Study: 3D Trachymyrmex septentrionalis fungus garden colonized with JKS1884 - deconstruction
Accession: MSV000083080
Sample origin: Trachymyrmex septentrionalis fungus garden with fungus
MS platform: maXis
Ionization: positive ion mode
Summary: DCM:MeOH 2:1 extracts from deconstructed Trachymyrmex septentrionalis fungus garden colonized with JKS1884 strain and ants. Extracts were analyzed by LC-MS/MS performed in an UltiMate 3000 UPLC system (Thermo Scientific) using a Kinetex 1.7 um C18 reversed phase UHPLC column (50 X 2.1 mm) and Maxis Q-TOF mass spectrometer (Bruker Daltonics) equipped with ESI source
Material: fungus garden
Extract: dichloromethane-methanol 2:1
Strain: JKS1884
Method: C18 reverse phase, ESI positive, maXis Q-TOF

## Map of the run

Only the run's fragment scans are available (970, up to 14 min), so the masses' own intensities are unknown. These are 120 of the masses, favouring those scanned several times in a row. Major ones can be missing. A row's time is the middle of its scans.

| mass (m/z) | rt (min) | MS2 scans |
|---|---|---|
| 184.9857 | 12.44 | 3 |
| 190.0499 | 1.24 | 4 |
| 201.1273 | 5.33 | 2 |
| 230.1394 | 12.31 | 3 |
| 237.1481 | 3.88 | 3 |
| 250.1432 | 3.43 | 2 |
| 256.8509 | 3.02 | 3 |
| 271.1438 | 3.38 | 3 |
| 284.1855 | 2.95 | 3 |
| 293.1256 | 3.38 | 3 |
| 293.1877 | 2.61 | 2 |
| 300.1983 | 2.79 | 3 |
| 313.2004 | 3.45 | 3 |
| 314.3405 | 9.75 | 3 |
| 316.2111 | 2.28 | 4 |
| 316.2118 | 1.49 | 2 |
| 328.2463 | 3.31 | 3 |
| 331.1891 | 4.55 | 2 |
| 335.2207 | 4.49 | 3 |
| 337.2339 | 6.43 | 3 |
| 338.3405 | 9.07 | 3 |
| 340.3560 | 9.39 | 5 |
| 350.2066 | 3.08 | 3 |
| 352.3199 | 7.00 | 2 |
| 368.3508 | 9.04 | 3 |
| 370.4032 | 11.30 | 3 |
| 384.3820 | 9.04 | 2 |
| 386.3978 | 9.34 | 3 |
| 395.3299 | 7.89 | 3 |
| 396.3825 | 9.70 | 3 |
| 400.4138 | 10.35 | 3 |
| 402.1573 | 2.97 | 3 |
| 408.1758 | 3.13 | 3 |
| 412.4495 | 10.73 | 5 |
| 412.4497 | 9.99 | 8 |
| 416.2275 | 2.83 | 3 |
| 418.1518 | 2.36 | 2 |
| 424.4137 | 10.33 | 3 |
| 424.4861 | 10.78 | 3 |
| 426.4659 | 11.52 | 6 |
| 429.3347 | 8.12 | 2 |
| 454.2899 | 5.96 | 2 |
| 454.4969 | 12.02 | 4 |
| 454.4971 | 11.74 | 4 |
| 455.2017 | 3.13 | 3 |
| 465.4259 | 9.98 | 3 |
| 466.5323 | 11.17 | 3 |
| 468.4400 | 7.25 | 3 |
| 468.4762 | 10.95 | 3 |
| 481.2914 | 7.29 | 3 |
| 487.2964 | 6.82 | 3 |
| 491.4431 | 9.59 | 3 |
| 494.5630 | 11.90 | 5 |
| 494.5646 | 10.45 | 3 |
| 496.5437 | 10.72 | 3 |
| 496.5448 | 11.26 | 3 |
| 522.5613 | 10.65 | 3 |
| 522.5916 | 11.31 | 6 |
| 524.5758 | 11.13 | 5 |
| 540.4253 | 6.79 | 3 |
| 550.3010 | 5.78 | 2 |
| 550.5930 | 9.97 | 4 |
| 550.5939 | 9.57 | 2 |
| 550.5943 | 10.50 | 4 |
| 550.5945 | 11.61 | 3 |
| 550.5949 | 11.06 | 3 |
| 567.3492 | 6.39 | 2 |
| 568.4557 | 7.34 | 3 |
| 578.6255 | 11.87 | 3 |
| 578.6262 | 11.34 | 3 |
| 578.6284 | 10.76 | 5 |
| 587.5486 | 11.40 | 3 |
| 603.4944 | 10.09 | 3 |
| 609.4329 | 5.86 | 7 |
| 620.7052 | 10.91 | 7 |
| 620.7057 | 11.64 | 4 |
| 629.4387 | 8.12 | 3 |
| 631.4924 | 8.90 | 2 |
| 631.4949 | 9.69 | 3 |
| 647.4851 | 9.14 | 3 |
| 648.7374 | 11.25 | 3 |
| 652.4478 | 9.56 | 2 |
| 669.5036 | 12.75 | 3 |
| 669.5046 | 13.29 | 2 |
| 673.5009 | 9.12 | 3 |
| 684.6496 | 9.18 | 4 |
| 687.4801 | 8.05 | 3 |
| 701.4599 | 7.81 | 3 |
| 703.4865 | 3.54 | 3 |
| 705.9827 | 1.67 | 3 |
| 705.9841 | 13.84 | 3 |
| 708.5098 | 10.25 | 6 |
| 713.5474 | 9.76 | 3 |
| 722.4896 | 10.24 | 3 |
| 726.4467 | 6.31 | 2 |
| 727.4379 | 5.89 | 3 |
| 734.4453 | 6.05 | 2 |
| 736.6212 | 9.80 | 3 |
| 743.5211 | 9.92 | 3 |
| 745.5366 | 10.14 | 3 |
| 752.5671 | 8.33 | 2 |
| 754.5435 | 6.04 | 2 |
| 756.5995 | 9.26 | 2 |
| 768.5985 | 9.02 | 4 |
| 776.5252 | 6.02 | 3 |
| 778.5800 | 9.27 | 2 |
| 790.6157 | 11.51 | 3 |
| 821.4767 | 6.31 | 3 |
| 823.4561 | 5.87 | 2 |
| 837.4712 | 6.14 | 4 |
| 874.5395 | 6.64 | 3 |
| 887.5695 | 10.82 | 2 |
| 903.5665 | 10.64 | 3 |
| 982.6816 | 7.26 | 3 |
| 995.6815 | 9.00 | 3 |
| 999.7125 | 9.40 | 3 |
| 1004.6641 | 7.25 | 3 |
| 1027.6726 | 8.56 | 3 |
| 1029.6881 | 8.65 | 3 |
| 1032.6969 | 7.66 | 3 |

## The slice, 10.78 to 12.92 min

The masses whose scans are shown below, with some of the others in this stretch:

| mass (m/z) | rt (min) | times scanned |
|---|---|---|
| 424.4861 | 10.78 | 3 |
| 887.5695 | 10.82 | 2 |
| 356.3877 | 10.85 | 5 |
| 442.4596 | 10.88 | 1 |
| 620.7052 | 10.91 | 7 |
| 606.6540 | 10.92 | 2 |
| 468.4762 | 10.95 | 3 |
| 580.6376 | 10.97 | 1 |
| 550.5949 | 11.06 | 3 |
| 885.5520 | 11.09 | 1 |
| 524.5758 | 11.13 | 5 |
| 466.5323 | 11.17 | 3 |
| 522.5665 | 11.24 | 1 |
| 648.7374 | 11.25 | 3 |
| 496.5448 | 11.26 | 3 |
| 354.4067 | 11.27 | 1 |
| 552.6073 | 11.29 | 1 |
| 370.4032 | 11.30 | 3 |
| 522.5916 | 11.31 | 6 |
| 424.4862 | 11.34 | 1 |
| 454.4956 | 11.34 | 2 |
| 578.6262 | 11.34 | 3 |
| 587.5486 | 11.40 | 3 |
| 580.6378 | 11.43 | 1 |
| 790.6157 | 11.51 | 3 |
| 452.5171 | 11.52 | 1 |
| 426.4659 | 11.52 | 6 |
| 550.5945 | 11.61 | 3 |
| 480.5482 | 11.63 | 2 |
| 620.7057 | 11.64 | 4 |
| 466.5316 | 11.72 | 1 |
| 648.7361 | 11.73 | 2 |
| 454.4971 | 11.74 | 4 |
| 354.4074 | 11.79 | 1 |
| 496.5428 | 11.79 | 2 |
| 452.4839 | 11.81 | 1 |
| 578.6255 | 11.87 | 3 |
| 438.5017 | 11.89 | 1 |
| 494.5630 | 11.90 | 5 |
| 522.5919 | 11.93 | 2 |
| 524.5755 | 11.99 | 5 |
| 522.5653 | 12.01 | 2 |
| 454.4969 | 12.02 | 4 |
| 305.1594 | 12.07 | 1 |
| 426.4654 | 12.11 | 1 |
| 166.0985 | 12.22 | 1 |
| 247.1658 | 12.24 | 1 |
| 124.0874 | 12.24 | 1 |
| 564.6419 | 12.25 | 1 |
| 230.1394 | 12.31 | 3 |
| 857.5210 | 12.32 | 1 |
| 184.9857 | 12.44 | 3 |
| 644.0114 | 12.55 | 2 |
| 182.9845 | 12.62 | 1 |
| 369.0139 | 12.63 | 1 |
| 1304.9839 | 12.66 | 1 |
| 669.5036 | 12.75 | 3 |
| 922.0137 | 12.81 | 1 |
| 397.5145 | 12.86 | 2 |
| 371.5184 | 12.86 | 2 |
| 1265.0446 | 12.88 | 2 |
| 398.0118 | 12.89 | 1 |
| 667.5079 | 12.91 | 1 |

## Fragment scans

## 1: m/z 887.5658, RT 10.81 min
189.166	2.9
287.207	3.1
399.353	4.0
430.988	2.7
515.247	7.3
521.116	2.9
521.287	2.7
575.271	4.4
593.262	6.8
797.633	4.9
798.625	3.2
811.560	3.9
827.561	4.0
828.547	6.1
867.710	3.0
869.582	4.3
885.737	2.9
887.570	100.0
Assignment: Ion formula probably C55H75N4O6+. A better scan would help confirm this.

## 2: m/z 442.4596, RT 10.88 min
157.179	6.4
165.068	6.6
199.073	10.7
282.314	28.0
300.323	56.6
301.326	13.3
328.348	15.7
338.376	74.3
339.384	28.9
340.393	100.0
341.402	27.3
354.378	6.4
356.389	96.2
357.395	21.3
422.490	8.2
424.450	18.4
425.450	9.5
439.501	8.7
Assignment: Ion formula probably C28H60NO2+. A better scan would help confirm this.

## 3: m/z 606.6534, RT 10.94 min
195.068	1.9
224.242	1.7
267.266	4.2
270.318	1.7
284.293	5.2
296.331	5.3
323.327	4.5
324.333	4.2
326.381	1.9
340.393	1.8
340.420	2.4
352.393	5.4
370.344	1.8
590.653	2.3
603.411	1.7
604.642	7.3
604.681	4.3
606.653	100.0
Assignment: Ion formula probably C41H84NO+.

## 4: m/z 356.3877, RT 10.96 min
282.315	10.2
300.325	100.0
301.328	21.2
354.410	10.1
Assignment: Ion formula probably C23H50NO+. Possibly formed in the source.
Peaks:
  282.315 = C19H40N+ loss of C4H10O
  300.325 = C19H42NO+ loss of C4H8

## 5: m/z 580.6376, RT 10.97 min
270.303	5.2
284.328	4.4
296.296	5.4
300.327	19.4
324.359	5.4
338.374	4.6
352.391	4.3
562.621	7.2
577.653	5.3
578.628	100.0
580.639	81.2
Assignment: Ion formula probably C39H82NO+.

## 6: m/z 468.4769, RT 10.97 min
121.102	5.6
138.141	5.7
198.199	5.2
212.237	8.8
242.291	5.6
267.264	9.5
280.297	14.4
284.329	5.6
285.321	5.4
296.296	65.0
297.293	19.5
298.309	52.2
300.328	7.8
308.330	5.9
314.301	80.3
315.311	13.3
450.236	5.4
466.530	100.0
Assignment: Ion formula probably C30H62NO2+. A better scan would help confirm this. Much of the strong signal is not assigned to this ion.

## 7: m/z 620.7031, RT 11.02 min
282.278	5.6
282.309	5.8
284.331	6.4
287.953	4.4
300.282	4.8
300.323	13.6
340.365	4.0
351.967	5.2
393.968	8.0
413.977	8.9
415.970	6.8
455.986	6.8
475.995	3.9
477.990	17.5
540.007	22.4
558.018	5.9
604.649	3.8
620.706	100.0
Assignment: Likely inorganic or metal-containing ion. A better scan would help confirm this.

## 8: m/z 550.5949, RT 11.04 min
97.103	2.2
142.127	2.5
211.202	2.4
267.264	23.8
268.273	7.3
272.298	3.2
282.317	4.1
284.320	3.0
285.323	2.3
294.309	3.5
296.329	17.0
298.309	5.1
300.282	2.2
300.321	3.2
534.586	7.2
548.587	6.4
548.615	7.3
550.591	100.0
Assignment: Ion formula probably C37H76NO+. A better scan would help confirm this.

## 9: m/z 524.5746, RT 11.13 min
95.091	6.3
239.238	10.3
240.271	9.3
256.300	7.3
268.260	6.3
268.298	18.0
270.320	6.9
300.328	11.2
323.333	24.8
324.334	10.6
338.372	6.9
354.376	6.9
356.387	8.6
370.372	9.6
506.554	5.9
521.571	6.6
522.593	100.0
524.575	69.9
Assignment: Ion formula probably C35H74NO+. A better scan would help confirm this.

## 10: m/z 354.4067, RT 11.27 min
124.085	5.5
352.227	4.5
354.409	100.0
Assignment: Ion formula probably C24H52N+. A better scan would help confirm this.

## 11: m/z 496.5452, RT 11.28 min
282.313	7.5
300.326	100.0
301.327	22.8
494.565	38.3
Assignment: Ion formula probably C33H70NO+. A better scan would help confirm this.
Peaks:
  300.326 = C19H42NO+

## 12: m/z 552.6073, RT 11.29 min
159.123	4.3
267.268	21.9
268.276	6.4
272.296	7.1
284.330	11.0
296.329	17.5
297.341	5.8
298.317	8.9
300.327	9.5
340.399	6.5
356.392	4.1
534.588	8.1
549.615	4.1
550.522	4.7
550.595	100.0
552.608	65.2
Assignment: Ion formula probably C37H78NO+.

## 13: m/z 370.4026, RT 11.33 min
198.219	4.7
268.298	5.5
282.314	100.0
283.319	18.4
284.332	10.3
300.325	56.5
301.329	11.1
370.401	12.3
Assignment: Ion formula probably C24H52NO+. A better scan would help confirm this.

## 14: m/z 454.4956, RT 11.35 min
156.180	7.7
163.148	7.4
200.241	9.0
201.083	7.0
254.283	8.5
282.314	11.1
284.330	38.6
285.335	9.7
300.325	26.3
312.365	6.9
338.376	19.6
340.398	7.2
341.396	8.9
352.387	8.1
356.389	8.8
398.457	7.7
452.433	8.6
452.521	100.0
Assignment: Low-mass fragments fit 163.148 C12H19+.

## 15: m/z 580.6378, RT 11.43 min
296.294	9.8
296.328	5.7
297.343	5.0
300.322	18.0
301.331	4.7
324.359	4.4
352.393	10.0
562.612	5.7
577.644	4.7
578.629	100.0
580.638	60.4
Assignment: Ion formula probably C39H82NO+. A better scan would help confirm this.

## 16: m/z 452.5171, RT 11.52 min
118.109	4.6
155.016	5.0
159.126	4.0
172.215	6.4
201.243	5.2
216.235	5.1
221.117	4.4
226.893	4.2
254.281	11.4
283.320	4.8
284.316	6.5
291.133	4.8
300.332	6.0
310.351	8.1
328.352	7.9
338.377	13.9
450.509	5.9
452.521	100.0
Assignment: Ion formula probably C31H66N+. A better scan would help confirm this.

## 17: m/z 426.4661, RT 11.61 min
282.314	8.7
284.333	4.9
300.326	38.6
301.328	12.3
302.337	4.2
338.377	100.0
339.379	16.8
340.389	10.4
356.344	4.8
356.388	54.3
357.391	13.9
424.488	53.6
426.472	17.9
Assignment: Ion formula probably C28H60NO+. A better scan would help confirm this.
Peaks:
  284.333 = C19H42N+
  300.326 = C19H42NO+
  338.377 = C23H48N+ loss of C5H12O
  356.388 = C23H50NO+ loss of C5H10
  426.472 = C28H60NO+ precursor

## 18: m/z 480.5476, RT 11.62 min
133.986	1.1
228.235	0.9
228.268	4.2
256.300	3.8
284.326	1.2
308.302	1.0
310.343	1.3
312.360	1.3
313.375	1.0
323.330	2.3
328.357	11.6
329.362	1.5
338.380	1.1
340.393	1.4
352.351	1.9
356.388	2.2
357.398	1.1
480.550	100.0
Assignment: Ion formula probably C33H70N+. A better scan would help confirm this.

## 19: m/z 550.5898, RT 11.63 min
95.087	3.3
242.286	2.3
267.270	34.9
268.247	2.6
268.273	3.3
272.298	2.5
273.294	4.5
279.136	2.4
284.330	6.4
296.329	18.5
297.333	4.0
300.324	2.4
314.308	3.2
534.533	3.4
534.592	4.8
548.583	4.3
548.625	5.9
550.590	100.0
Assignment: Ion formula probably C37H76NO+. A better scan would help confirm this.

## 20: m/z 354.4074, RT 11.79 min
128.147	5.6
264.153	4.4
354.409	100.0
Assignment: Ion formula probably C24H52N+. A better scan would help confirm this.

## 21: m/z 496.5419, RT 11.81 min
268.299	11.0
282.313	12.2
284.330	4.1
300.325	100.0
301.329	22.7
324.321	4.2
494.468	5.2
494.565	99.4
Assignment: Ion formula C33H70NO+; adduct and structure open.

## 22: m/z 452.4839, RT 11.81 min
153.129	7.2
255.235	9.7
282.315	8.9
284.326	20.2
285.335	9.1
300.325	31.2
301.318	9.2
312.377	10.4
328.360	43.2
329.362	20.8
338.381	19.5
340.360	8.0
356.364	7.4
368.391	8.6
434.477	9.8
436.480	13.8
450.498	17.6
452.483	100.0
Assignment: Ion formula probably C30H62NO+. A better scan would help confirm this.

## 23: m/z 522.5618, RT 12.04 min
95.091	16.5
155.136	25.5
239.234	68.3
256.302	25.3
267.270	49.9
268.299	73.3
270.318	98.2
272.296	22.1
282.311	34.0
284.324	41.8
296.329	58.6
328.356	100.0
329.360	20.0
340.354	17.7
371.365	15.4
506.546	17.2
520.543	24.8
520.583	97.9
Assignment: Ion formula probably C35H72NO+. A better scan would help confirm this.

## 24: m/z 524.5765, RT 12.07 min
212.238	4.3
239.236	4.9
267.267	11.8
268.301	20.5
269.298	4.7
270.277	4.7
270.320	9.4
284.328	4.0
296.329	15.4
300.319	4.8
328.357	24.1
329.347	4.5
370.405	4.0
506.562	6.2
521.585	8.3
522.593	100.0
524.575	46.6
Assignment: Ion formula probably C35H74NO+.

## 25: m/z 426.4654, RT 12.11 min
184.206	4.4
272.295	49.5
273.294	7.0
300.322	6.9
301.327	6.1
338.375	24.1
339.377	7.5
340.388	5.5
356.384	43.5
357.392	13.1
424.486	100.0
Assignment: Ion formula probably C28H60NO+. A better scan would help confirm this. Much of the strong signal is not assigned to this ion.

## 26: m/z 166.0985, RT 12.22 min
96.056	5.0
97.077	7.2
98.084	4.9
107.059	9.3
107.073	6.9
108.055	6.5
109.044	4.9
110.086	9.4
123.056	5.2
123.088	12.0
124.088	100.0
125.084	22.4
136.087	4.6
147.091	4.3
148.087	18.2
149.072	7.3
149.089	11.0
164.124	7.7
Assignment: C8H12N3O+; most likely C8H11N3O as [M+H]+. No structure assigned.

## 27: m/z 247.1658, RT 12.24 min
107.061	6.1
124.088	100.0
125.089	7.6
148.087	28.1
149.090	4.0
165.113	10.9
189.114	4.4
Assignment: Ion formula probably C12H19N6+.
Peaks:
  107.061 = C6H7N2+
  124.088 = C6H10N3+
  148.087 = C8H10N3+ loss of C4H9N3
  165.113 = C8H13N4+ loss of C4H6N2
  189.114 = C10H13N4+ loss of C2H6N2

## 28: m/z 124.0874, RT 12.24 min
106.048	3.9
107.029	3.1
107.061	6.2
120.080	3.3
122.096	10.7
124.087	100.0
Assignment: Ion formula C6H10N3+; adduct and structure open. A better scan would help confirm this.

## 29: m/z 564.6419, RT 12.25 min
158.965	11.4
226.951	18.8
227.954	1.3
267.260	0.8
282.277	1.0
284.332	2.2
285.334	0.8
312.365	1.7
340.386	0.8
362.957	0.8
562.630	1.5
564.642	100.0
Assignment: Ion formula probably C39H82N+. A better scan would help confirm this.

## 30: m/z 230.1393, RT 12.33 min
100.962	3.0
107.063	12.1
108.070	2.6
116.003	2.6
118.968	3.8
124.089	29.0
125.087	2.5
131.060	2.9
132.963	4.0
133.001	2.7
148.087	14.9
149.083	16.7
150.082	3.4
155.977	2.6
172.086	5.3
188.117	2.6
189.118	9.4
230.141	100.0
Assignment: Ion formula probably C12H16N5+. A better scan would help confirm this.

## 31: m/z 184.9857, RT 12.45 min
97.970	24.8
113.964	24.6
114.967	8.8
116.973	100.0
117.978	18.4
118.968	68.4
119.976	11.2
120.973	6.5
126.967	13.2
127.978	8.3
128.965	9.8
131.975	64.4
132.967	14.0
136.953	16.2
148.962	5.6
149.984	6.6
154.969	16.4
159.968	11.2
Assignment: Likely inorganic or metal-containing ion.

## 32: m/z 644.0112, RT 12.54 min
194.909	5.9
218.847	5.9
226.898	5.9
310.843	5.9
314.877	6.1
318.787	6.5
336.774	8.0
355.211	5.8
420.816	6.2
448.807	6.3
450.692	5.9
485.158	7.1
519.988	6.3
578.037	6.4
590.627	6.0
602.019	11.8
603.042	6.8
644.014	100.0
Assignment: Likely inorganic or metal-containing ion.

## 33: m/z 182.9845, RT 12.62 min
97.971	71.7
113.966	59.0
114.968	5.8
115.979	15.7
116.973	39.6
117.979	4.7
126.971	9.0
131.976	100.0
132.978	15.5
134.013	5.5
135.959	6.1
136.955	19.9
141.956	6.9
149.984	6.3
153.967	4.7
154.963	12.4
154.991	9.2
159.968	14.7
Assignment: Likely inorganic or metal-containing ion.

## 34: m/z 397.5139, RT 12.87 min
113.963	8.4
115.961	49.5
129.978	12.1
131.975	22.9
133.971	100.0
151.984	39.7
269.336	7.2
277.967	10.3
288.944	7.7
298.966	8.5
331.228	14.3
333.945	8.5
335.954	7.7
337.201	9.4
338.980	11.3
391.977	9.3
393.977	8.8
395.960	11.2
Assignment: Likely inorganic or metal-containing ion. A better scan would help confirm this.

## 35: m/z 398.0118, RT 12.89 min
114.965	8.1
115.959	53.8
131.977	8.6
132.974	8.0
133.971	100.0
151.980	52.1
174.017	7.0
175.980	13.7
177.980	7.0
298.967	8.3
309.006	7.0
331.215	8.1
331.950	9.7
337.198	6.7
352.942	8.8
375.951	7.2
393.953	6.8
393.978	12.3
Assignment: Likely inorganic or metal-containing ion.

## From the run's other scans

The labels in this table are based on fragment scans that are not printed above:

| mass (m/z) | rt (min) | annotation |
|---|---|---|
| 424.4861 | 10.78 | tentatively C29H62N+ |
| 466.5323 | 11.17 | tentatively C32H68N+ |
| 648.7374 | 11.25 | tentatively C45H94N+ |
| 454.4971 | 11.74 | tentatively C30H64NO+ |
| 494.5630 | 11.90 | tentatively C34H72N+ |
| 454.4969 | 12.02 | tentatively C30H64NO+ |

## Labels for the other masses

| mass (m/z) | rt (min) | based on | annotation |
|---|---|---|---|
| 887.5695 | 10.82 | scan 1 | tentatively C55H75N4O6+ |
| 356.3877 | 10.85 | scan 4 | tentatively C23H50NO+ |
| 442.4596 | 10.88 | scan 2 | tentatively C28H60NO2+ |
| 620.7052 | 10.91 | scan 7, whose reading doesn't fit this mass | not assigned |
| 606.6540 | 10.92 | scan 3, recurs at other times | tentatively C41H84NO+ (perhaps background, or a peak's tail) |
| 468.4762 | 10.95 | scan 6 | tentatively C30H62NO2+ (the spectrum may be mixed) |
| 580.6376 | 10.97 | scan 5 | tentatively C39H82NO+ |
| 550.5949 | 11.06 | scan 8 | tentatively C37H76NO+ |
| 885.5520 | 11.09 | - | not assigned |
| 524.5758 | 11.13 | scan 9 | tentatively C35H74NO+ |
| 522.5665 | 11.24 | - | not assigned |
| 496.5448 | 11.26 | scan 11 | tentatively C33H70NO+ |
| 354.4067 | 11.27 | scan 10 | tentatively C24H52N+ |
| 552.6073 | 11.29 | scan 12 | tentatively C37H78NO+ |
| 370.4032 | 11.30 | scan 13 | tentatively C24H52NO+ |
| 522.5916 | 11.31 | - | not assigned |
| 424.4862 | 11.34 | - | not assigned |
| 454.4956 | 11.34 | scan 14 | not assigned |
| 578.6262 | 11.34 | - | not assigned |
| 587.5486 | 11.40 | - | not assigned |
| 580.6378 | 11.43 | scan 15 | tentatively C39H82NO+ |
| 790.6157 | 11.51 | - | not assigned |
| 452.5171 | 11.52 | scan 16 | tentatively C31H66N+ |
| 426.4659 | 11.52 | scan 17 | tentatively C28H60NO+ |
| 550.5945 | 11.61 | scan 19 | tentatively C37H76NO+ |
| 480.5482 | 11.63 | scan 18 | tentatively C33H70N+ |
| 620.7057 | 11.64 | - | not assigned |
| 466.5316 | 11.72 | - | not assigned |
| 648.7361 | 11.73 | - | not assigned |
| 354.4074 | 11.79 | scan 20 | tentatively C24H52N+ |
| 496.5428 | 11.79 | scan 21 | probably C33H70NO+ |
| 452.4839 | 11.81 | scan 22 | tentatively C30H62NO+ |
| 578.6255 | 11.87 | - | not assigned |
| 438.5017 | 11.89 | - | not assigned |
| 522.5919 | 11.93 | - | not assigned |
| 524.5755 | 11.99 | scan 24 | tentatively C35H74NO+ |
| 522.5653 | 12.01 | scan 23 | tentatively C35H72NO+ |
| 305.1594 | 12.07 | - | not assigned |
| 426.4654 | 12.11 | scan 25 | tentatively C28H60NO+ (the spectrum may be mixed) |
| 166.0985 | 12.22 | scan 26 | probably C8H11N3O [M+H]+ |
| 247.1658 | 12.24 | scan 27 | tentatively C12H19N6+ |
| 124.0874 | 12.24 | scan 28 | probably C6H10N3+ |
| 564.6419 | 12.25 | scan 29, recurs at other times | tentatively C39H82N+ (perhaps background, or a peak's tail) |
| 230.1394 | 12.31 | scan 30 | tentatively C12H16N5+ |
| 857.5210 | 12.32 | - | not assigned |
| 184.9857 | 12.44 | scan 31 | probably an inorganic or metal-containing ion |
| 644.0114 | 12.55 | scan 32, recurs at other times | probably an inorganic or metal-containing ion (perhaps background, or a peak's tail) |
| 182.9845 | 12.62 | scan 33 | probably an inorganic or metal-containing ion |
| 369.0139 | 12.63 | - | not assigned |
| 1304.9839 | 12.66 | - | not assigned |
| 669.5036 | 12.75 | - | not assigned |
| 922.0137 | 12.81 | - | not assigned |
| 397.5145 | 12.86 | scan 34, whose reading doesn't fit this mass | not assigned |
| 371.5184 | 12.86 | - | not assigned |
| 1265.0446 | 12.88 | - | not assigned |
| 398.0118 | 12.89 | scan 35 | probably an inorganic or metal-containing ion |
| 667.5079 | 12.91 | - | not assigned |